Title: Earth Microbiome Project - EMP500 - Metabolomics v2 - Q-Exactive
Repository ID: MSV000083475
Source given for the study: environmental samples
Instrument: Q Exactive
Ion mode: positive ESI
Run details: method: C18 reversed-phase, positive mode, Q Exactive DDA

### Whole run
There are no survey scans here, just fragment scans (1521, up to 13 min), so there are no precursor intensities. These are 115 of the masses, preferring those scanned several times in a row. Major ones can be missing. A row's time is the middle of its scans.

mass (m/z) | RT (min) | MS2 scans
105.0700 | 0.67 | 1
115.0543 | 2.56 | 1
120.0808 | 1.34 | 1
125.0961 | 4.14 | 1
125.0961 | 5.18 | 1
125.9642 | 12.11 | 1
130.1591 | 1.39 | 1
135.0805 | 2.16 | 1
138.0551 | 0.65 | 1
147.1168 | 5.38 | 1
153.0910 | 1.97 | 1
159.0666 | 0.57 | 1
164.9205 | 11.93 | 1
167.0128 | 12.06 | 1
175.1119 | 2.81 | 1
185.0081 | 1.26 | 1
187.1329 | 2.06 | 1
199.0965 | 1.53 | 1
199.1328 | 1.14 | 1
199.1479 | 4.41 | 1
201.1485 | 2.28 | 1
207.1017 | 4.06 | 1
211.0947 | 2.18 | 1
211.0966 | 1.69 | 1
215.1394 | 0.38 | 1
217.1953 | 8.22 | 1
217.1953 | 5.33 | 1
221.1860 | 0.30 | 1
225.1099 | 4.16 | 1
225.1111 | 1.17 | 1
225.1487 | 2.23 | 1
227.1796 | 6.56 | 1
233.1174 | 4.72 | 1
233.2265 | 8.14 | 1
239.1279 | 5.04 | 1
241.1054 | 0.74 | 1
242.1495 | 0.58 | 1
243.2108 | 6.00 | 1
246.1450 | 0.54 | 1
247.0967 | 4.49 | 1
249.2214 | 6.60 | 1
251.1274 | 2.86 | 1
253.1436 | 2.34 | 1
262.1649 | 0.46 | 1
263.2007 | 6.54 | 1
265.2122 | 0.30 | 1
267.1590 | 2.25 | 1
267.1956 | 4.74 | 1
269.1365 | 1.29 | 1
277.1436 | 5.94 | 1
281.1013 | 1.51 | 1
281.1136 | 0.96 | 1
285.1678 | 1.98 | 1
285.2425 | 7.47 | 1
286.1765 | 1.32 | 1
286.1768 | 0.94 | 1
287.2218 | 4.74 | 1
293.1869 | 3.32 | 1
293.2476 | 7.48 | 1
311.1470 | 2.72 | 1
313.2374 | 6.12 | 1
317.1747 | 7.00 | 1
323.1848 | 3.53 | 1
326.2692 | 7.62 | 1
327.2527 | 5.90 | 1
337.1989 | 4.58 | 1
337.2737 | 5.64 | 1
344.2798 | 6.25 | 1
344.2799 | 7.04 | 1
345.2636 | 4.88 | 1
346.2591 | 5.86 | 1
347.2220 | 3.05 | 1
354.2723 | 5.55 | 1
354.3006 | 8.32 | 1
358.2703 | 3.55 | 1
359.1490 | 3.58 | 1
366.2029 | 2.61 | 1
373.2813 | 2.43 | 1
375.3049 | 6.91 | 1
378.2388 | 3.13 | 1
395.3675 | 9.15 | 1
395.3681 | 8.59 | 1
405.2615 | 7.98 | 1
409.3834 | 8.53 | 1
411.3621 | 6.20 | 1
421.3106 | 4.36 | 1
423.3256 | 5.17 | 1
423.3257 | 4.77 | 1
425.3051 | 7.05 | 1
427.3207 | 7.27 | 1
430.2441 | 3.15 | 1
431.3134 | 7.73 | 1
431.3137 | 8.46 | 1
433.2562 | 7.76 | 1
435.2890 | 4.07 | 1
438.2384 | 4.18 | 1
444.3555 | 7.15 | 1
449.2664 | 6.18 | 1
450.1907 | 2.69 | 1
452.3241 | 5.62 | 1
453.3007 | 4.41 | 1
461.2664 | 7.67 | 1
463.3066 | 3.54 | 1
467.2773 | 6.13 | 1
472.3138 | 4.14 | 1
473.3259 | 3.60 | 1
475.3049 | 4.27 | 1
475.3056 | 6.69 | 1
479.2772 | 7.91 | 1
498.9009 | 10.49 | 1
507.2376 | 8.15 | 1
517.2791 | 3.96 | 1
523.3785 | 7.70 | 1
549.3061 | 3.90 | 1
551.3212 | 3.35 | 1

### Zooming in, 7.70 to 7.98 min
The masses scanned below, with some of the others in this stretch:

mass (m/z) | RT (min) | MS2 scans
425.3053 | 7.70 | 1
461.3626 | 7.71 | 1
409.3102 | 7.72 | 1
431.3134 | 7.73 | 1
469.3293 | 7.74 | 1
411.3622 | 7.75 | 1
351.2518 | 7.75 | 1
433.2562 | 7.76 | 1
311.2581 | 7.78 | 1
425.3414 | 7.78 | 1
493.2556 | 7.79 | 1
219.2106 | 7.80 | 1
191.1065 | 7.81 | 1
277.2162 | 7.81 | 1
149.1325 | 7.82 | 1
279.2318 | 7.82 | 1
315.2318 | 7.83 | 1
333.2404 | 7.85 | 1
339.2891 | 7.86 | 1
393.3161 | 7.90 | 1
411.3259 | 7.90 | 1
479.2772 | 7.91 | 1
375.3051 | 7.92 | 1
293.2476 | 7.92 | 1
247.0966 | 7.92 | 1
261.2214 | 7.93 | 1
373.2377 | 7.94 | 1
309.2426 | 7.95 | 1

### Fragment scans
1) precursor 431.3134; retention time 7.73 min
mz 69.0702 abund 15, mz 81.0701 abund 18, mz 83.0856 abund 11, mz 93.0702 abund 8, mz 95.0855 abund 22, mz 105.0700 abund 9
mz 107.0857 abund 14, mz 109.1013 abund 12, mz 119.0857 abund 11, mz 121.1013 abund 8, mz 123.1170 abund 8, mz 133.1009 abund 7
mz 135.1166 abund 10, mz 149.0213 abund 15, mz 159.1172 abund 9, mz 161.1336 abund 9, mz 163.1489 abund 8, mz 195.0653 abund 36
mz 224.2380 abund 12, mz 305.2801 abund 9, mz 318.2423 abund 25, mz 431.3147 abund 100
Fragments with one fitting formula: 123.1170 C9H15+, 119.0857 C9H11+, 109.1013 C8H13+, 107.0857 C8H11+, 105.0700 C8H9+, 95.0855 C7H11+, 93.0702 C7H9+, 83.0856 C6H11+, 81.0701 C6H9+, 69.0702 C5H9+. No confident formula. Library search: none.

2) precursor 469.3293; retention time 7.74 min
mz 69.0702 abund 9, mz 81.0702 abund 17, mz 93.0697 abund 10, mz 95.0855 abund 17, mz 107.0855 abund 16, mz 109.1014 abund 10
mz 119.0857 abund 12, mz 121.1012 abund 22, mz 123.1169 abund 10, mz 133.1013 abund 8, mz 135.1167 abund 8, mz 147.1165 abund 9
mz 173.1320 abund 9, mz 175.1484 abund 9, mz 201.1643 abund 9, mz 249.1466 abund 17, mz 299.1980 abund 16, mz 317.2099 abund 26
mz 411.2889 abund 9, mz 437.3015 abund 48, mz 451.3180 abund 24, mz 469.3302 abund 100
Composition C28H46NaO4+; not identified further. This ion alone may not settle the call.
Peak formulas, by exact mass:
- 69.0702: C5H9+
- 81.0702: C6H9+
- 93.0697: C7H9+
- 95.0855: C7H11+
- 107.0855: C8H11+
- 109.1014: C8H13+
- 119.0857: C9H11+
- 123.1169: C9H15+
- 175.1484: C13H19+
- 201.1643: C15H21+
- 249.1466: C13H22NaO3+
- 299.1980: C18H28NaO2+
- 437.3015: C27H42NaO3+
- 451.3180: C28H44NaO3+
- 469.3302: C28H46NaO4+ (precursor)

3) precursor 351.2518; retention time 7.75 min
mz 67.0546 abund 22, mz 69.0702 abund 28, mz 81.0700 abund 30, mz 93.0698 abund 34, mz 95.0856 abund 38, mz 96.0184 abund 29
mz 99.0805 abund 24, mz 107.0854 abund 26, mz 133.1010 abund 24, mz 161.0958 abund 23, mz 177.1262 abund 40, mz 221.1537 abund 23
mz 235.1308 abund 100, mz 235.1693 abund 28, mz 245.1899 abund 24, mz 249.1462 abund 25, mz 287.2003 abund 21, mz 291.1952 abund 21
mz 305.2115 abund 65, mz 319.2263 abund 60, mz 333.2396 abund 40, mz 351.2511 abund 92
Ion formula probably C21H35O4+. This ion alone may not settle the call.
Peak formulas, by exact mass:
- 67.0546: C5H7+
- 69.0702: C5H9+
- 81.0700: C6H9+
- 93.0698: C7H9+
- 95.0856: C7H11+
- 99.0805: C6H11O+
- 107.0854: C8H11+
- 161.0958: C11H13O+
- 221.1537: C14H21O2+
- 235.1693: C15H23O2+
- 245.1899: C17H25O+
- 287.2003: C19H27O2+
- 291.1952: C18H27O3+
- 305.2115: C19H29O3+
- 319.2263: C20H31O3+
- 351.2511: C21H35O4+ (precursor)

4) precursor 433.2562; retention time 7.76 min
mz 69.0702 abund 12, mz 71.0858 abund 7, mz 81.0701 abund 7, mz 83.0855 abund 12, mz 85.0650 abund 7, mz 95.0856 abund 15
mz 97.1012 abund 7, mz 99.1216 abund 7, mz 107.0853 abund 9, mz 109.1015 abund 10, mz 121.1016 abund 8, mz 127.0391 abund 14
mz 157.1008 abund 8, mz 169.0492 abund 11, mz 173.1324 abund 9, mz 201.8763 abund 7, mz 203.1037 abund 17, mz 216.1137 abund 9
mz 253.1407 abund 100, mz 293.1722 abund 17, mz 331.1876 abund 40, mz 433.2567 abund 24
Ion C23H38NaO6+, likely [M+Na]+ of C23H38O6; structure open.
Possible structures for C23H38O6 [M+Na]+ (probability):
- CCC(C)C(=O)OC1CCCC2C=CC(C)C(CCC(O)CC(O)CC(=O)O)C21: 0.13
- CC(C)(C)C(=O)OCC1(CO)CC(=CCCCCCCCCCCC=O)C(=O)O1: 0.07
- something else: 0.80
Peak formulas, by exact mass:
- 69.0702: C5H9+
- 71.0858: C5H11+
- 81.0701: C6H9+
- 83.0855: C6H11+
- 85.0650: C5H9O+
- 95.0856: C7H11+
- 97.1012: C7H13+
- 107.0853: C8H11+
- 109.1015: C8H13+
- 127.0391: C6H7O3+
- 157.1008: C12H13+
- 169.0492: C8H9O4+
- 203.1037: C11H16NaO2+
- 253.1407: C12H22NaO4+
- 293.1722: C15H26NaO4+
- 331.1876: C18H28NaO4+
- 433.2567: C23H38NaO6+ (precursor)

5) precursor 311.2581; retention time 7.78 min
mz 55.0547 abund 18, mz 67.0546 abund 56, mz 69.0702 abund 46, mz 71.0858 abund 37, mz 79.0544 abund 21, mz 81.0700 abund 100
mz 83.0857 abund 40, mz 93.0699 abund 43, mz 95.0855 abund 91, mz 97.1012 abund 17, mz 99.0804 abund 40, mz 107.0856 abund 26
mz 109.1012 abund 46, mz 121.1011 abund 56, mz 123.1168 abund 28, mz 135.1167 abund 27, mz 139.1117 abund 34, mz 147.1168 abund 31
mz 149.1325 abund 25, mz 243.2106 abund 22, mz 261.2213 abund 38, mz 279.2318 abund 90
Composition C19H35O3+; not identified further. Likely class: Fatty Acyls.
Peak formulas, by exact mass:
- 55.0547: C4H7+
- 67.0546: C5H7+
- 69.0702: C5H9+
- 71.0858: C5H11+
- 79.0544: C6H7+
- 81.0700: C6H9+
- 83.0857: C6H11+
- 93.0699: C7H9+
- 95.0855: C7H11+
- 97.1012: C7H13+
- 99.0804: C6H11O+
- 107.0856: C8H11+
- 109.1012: C8H13+
- 123.1168: C9H15+
- 139.1117: C9H15O+
- 149.1325: C11H17+
- 243.2106: C18H27+
- 261.2213: C18H29O+
- 279.2318: C18H31O2+

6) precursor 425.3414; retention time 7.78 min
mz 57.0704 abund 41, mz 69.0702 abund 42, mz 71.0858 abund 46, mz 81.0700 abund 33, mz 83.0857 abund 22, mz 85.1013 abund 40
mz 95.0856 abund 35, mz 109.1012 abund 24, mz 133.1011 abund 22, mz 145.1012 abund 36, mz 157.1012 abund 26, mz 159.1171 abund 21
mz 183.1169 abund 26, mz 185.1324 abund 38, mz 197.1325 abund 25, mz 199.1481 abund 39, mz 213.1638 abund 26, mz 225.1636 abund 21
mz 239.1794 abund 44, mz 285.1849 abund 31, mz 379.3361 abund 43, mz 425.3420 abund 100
Composition C29H45O2+; not identified further.
Peak formulas, by exact mass:
- 57.0704: C4H9+
- 69.0702: C5H9+
- 71.0858: C5H11+
- 81.0700: C6H9+
- 83.0857: C6H11+
- 85.1013: C6H13+
- 95.0856: C7H11+
- 109.1012: C8H13+
- 157.1012: C12H13+
- 183.1169: C14H15+
- 185.1324: C14H17+
- 197.1325: C15H17+
- 199.1481: C15H19+
- 213.1638: C16H21+
- 225.1636: C17H21+
- 239.1794: C18H23+
- 285.1849: C19H25O2+
- 379.3361: C28H43+
- 425.3420: C29H45O2+ (precursor)

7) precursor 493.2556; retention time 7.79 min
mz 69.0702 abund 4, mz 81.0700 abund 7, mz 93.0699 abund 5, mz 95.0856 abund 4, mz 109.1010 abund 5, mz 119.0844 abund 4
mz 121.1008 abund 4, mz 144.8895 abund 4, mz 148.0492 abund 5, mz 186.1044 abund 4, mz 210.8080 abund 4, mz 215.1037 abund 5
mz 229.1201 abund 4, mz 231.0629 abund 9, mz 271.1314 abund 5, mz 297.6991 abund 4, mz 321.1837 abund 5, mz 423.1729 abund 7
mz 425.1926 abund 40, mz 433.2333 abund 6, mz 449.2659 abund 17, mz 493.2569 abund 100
Neutral losses: CO2 to 449.2659, C2H4O2 to 433.2333, C5H8 to 425.1926. Fragments with one fitting formula: 109.1010 C8H13+, 95.0856 C7H11+, 93.0699 C7H9+, 81.0700 C6H9+, 69.0702 C5H9+. No confident formula. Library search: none.

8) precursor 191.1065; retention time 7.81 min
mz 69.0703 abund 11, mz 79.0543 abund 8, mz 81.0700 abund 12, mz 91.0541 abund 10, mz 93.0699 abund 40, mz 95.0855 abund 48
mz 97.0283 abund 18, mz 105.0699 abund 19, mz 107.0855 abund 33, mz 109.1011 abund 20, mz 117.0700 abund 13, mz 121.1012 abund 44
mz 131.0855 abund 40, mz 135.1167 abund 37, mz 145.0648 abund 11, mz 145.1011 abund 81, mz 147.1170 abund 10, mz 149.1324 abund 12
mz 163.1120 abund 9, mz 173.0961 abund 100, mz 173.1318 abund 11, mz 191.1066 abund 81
Composition C12H15O2+; not identified further.
Peak formulas, by exact mass:
- 69.0703: C5H9+
- 79.0543: C6H7+
- 81.0700: C6H9+
- 91.0541: C7H7+
- 93.0699: C7H9+
- 95.0855: C7H11+
- 97.0283: C5H5O2+
- 105.0699: C8H9+
- 107.0855: C8H11+
- 109.1011: C8H13+
- 117.0700: C9H9+
- 145.0648: C10H9O+
- 163.1120: C11H15O+
- 173.0961: C12H13O+
- 191.1066: C12H15O2+ (precursor)

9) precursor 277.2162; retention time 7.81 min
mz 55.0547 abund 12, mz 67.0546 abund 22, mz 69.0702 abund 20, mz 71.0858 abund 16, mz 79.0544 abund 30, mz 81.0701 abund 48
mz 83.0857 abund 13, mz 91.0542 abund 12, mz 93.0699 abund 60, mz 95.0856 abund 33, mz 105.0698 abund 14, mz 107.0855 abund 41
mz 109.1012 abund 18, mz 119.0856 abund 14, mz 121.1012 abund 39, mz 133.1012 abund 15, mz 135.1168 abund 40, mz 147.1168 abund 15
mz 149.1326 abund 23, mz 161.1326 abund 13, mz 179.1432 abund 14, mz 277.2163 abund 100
Composition C18H29O2+; not identified further.
Peak formulas, by exact mass:
- 55.0547: C4H7+
- 67.0546: C5H7+
- 69.0702: C5H9+
- 71.0858: C5H11+
- 79.0544: C6H7+
- 81.0701: C6H9+
- 83.0857: C6H11+
- 91.0542: C7H7+
- 93.0699: C7H9+
- 95.0856: C7H11+
- 105.0698: C8H9+
- 107.0855: C8H11+
- 109.1012: C8H13+
- 119.0856: C9H11+
- 149.1326: C11H17+
- 179.1432: C12H19O+
- 277.2163: C18H29O2+ (precursor)

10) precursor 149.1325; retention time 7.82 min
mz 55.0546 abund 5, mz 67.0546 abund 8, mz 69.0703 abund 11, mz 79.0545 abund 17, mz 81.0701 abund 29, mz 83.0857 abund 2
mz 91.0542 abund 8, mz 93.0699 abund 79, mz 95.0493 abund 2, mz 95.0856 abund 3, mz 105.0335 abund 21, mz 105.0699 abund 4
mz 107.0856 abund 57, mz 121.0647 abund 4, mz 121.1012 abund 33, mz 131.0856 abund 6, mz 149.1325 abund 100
Composition C11H17+; not identified further.
Peak formulas, by exact mass:
- 55.0546: C4H7+
- 67.0546: C5H7+
- 69.0703: C5H9+
- 79.0545: C6H7+
- 81.0701: C6H9+
- 91.0542: C7H7+
- 93.0699: C7H9+
- 95.0856: C7H11+
- 105.0699: C8H9+
- 107.0856: C8H11+
- 149.1325: C11H17+ (precursor)

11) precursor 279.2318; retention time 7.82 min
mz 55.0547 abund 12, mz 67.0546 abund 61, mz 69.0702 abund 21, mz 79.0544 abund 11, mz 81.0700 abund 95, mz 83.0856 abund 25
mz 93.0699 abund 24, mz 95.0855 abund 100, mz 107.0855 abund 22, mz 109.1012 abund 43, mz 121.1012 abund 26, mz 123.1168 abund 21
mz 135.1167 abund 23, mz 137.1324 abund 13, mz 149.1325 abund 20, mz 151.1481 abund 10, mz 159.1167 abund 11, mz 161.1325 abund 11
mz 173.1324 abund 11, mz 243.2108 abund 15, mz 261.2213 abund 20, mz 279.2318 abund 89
Composition C18H31O2+; not identified further. Likely class: Fatty Acyls.
Peak formulas, by exact mass:
- 55.0547: C4H7+
- 67.0546: C5H7+
- 69.0702: C5H9+
- 79.0544: C6H7+
- 81.0700: C6H9+
- 83.0856: C6H11+
- 93.0699: C7H9+
- 95.0855: C7H11+
- 107.0855: C8H11+
- 109.1012: C8H13+
- 123.1168: C9H15+
- 137.1324: C10H17+
- 149.1325: C11H17+
- 151.1481: C11H19+
- 243.2108: C18H27+
- 261.2213: C18H29O+
- 279.2318: C18H31O2+ (precursor)

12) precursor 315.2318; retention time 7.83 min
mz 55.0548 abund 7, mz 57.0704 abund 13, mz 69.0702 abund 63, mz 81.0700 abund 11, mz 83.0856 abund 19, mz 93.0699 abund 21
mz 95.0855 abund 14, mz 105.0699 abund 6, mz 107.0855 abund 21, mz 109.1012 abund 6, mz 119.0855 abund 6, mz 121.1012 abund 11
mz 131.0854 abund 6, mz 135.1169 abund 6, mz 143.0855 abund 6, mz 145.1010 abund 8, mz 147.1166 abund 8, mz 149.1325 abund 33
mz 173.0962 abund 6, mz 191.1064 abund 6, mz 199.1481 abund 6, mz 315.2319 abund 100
Composition C21H31O2+; not identified further.
Peak formulas, by exact mass:
- 55.0548: C4H7+
- 57.0704: C4H9+
- 69.0702: C5H9+
- 81.0700: C6H9+
- 83.0856: C6H11+
- 93.0699: C7H9+
- 95.0855: C7H11+
- 105.0699: C8H9+
- 107.0855: C8H11+
- 109.1012: C8H13+
- 119.0855: C9H11+
- 143.0855: C11H11+
- 149.1325: C11H17+
- 173.0962: C12H13O+
- 191.1064: C12H15O2+
- 199.1481: C15H19+
- 315.2319: C21H31O2+ (precursor)

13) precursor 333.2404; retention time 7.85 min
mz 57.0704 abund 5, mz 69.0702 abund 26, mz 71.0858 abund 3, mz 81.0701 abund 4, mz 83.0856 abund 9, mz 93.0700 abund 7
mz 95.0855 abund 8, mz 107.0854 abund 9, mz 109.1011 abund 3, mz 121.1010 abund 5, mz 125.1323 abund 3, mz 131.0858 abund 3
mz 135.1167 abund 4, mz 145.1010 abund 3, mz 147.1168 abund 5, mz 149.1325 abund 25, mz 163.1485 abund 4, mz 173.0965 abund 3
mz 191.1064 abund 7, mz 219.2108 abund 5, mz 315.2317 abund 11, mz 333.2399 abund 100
Tentatively the lipid FA 18:2;O methyl ester (C19H34O3, [M+Na]+). This ion alone may not settle the call.
Peak formulas, by exact mass:
- 57.0704: C4H9+
- 69.0702: C5H9+
- 71.0858: C5H11+
- 81.0701: C6H9+
- 83.0856: C6H11+
- 93.0700: C7H9+
- 95.0855: C7H11+
- 107.0854: C8H11+
- 109.1011: C8H13+
- 125.1323: C9H17+
- 149.1325: C11H17+
- 163.1485: C12H19+
- 219.2108: C16H27+
- 333.2399: C19H34NaO3+ (precursor)

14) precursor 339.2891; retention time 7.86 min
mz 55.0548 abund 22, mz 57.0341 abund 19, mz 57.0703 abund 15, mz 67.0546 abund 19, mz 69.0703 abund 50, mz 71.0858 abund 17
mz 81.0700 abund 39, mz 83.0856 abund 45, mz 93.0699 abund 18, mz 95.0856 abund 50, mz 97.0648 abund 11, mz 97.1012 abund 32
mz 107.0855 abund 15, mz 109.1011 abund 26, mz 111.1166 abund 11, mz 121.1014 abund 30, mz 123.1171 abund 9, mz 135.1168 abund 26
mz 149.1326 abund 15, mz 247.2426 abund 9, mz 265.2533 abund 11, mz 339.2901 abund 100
Ion C21H39O3+, likely [M+H-H2O]+ of C21H40O4; structure open. Likely class: Glycerolipids.
Peak formulas, by exact mass:
- 55.0548: C4H7+
- 57.0341: C3H5O+
- 57.0703: C4H9+
- 67.0546: C5H7+
- 69.0703: C5H9+
- 71.0858: C5H11+
- 81.0700: C6H9+
- 83.0856: C6H11+
- 93.0699: C7H9+
- 95.0856: C7H11+
- 97.0648: C6H9O+
- 97.1012: C7H13+
- 107.0855: C8H11+
- 109.1011: C8H13+
- 111.1166: C8H15+
- 123.1171: C9H15+
- 149.1326: C11H17+
- 247.2426: C18H31+
- 265.2533: C18H33O+
- 339.2901: C21H39O3+ (precursor)

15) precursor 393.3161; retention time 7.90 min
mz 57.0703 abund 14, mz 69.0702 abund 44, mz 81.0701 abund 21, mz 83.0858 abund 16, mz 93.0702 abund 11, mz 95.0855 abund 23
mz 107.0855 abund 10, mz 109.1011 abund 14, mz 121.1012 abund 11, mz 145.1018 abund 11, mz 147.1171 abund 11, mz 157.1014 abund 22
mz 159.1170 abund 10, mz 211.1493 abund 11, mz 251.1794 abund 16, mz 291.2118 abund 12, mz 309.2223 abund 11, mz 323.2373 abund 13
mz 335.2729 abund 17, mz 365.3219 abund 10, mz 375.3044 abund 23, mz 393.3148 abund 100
Ion formula probably C28H41O+.
Peak formulas, by exact mass:
- 57.0703: C4H9+
- 69.0702: C5H9+
- 81.0701: C6H9+
- 83.0858: C6H11+
- 93.0702: C7H9+
- 95.0855: C7H11+
- 107.0855: C8H11+
- 109.1011: C8H13+
- 157.1014: C12H13+
- 251.1794: C19H23+
- 309.2223: C22H29O+
- 323.2373: C23H31O+
- 335.2729: C25H35+
- 375.3044: C28H39+
- 393.3148: C28H41O+ (precursor)

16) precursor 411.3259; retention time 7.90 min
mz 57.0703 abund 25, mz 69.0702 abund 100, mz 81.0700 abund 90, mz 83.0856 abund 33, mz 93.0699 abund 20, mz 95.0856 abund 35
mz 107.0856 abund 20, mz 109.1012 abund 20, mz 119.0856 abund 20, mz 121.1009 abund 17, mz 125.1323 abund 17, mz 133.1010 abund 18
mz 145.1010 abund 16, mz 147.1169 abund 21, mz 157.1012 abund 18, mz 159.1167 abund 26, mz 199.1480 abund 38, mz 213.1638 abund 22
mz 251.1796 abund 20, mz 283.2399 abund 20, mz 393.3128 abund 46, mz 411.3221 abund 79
Fragments with one fitting formula: 157.1012 C12H13+, 125.1323 C9H17+, 119.0856 C9H11+, 109.1012 C8H13+, 107.0856 C8H11+, 95.0856 C7H11+, 93.0699 C7H9+, 83.0856 C6H11+, 81.0700 C6H9+, 69.0702 C5H9+, 57.0703 C4H9+. No confident formula. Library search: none.

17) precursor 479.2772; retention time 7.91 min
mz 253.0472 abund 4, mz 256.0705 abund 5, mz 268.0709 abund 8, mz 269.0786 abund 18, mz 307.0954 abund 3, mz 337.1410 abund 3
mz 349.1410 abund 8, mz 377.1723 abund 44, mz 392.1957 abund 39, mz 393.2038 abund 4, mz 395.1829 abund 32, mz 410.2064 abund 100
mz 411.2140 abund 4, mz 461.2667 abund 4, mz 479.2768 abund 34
Ion formula probably C28H40NaO5+. This ion alone may not settle the call.
Peak formulas, by exact mass:
- 253.0472: C13H10NaO4+
- 269.0786: C14H14NaO4+
- 349.1410: C20H22NaO4+
- 377.1723: C22H26NaO4+
- 392.1957: C23H29NaO4+•
- 393.2038: C23H30NaO4+
- 395.1829: C22H28NaO5+
- 410.2064: C23H31NaO5+•
- 411.2140: C23H32NaO5+
- 479.2768: C28H40NaO5+ (precursor)

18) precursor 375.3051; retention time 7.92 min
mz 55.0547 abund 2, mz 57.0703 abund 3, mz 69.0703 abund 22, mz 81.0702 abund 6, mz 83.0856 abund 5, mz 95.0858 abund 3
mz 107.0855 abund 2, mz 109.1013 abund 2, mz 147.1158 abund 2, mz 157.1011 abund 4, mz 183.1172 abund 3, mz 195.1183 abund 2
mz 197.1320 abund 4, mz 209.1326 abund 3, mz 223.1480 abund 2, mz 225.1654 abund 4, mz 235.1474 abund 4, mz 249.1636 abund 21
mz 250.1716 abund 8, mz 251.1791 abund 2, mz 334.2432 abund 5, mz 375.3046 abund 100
Composition C28H39+; not identified further.
Peak formulas, by exact mass:
- 55.0547: C4H7+
- 57.0703: C4H9+
- 69.0703: C5H9+
- 81.0702: C6H9+
- 83.0856: C6H11+
- 95.0858: C7H11+
- 107.0855: C8H11+
- 109.1013: C8H13+
- 157.1011: C12H13+
- 183.1172: C14H15+
- 197.1320: C15H17+
- 209.1326: C16H17+
- 223.1480: C17H19+
- 235.1474: C18H19+
- 249.1636: C19H21+
- 250.1716: C19H22+•
- 251.1791: C19H23+
- 375.3046: C28H39+ (precursor)

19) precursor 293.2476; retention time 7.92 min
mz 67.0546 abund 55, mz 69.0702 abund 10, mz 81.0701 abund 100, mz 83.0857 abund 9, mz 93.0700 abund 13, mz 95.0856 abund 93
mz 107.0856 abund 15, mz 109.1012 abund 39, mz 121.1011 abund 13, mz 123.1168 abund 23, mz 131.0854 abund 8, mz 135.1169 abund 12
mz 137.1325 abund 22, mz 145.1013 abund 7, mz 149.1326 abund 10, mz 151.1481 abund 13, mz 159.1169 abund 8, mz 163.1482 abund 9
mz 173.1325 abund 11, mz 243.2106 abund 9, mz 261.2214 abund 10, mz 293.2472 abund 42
Elutes with scan 13, and the two masses fit one molecule, C19H34O3, as [M+Na]+ there and [M+H-H2O]+ here. Without that clue: Tentatively the lipid FA 18:3 methyl ester (C19H32O2, [M+H]+).
Peak formulas, by exact mass:
- 67.0546: C5H7+
- 69.0702: C5H9+
- 81.0701: C6H9+
- 83.0857: C6H11+
- 93.0700: C7H9+
- 95.0856: C7H11+
- 107.0856: C8H11+
- 109.1012: C8H13+
- 123.1168: C9H15+
- 137.1325: C10H17+
- 149.1326: C11H17+
- 151.1481: C11H19+
- 163.1482: C12H19+
- 243.2106: C18H27+
- 261.2214: C18H29O+
- 293.2472: C19H33O2+ (precursor)

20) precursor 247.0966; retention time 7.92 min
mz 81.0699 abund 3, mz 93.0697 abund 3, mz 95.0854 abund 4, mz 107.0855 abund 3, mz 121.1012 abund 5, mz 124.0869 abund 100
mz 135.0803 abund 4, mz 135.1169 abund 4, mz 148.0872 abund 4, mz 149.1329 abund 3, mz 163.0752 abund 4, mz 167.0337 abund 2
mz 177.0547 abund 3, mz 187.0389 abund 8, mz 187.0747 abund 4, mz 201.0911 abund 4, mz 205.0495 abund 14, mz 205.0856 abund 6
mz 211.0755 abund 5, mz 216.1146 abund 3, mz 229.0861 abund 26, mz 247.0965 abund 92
Ion C14H15O4+, likely [M+H]+ of C14H14O4; structure open.

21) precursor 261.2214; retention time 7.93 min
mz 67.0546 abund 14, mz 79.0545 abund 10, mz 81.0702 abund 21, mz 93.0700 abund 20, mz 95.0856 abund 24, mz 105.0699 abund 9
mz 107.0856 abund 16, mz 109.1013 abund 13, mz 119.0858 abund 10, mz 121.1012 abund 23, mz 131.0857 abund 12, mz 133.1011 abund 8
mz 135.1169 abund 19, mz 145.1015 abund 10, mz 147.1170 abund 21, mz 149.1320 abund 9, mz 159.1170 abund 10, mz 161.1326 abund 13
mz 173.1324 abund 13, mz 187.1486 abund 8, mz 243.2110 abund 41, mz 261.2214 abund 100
Tentatively the lipid FA 18:3 (C18H30O2, [M+H-H2O]+).
Peak formulas, by exact mass:
- 67.0546: C5H7+
- 79.0545: C6H7+
- 81.0702: C6H9+
- 93.0700: C7H9+
- 95.0856: C7H11+
- 105.0699: C8H9+
- 107.0856: C8H11+
- 109.1013: C8H13+
- 119.0858: C9H11+
- 149.1320: C11H17+
- 187.1486: C14H19+
- 243.2110: C18H27+
- 261.2214: C18H29O+ (precursor)

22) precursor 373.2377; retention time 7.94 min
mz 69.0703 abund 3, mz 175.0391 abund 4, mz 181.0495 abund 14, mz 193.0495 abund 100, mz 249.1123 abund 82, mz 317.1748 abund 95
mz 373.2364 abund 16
Composition C23H33O4+; not identified further.
Peak formulas, by exact mass:
- 175.0391: C10H7O3+
- 181.0495: C9H9O4+
- 193.0495: C10H9O4+
- 249.1123: C14H17O4+
- 317.1748: C19H25O4+
- 373.2364: C23H33O4+ (precursor)

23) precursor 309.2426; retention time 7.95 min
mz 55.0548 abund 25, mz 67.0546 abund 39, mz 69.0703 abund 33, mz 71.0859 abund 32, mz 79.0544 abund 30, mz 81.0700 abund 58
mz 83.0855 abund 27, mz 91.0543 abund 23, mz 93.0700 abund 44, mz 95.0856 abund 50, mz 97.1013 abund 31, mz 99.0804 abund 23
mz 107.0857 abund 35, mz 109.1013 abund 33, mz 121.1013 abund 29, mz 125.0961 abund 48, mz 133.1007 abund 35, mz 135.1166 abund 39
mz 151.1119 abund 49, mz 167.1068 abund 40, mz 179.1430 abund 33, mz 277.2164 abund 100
Composition C19H33O3+; not identified further.
Peak formulas, by exact mass:
- 55.0548: C4H7+
- 67.0546: C5H7+
- 69.0703: C5H9+
- 71.0859: C5H11+
- 79.0544: C6H7+
- 81.0700: C6H9+
- 83.0855: C6H11+
- 91.0543: C7H7+
- 93.0700: C7H9+
- 95.0856: C7H11+
- 97.1013: C7H13+
- 99.0804: C6H11O+
- 107.0857: C8H11+
- 109.1013: C8H13+
- 125.0961: C8H13O+
- 151.1119: C10H15O+
- 167.1068: C10H15O2+
- 179.1430: C12H19O+
- 277.2164: C18H29O2+

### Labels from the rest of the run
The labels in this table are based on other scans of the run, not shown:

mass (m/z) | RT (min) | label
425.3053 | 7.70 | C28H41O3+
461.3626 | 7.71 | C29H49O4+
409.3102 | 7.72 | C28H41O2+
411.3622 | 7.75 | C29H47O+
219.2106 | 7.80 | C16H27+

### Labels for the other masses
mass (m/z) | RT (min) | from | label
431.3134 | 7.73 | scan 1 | not assigned
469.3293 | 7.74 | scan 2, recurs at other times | probably C28H46NaO4+ (perhaps background, or a peak's tail)
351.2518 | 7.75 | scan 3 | tentatively C21H35O4+
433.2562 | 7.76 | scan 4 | probably C23H38O6 [M+Na]+
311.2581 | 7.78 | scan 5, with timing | probably [M+H]+ of the molecule that gives 333.2404 (tentatively FA 18:2;O methyl ester)
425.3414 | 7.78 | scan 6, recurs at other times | C29H45O2+ (perhaps background, or a peak's tail)
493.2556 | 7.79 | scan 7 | not assigned
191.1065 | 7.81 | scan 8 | C12H15O2+
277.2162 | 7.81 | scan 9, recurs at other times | C18H29O2+ (perhaps background, or a peak's tail)
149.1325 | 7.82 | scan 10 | C11H17+
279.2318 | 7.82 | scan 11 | C18H31O2+
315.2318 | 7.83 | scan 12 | C21H31O2+
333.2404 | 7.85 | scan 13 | tentatively FA 18:2;O methyl ester, C19H34O3 [M+Na]+
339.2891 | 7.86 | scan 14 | probably C21H40O4 [M+H-H2O]+
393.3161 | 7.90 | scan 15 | tentatively C28H41O+
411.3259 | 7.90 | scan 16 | not assigned
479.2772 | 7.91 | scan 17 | tentatively C28H40NaO5+
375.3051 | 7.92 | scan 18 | C28H39+
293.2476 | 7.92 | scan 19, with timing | tentatively FA 18:3 methyl ester, C19H32O2 [M+H]+, though it may just be [M+H-H2O]+ of the molecule that gives 333.2404 (tentatively FA 18:2;O methyl ester)
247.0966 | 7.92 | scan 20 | probably C14H14O4 [M+H]+
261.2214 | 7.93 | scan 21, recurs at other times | tentatively FA 18:3, C18H30O2 [M+H-H2O]+ (perhaps background, or a peak's tail)
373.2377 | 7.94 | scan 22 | C23H33O4+
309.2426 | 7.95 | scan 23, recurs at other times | C19H33O3+ (perhaps background, or a peak's tail)

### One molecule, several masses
- At 7.85 min, 2 masses probably come from one molecule, tentatively FA 18:2;O methyl ester (C19H34O3): 333.2404 [M+Na]+ and 311.2581 [M+H]+.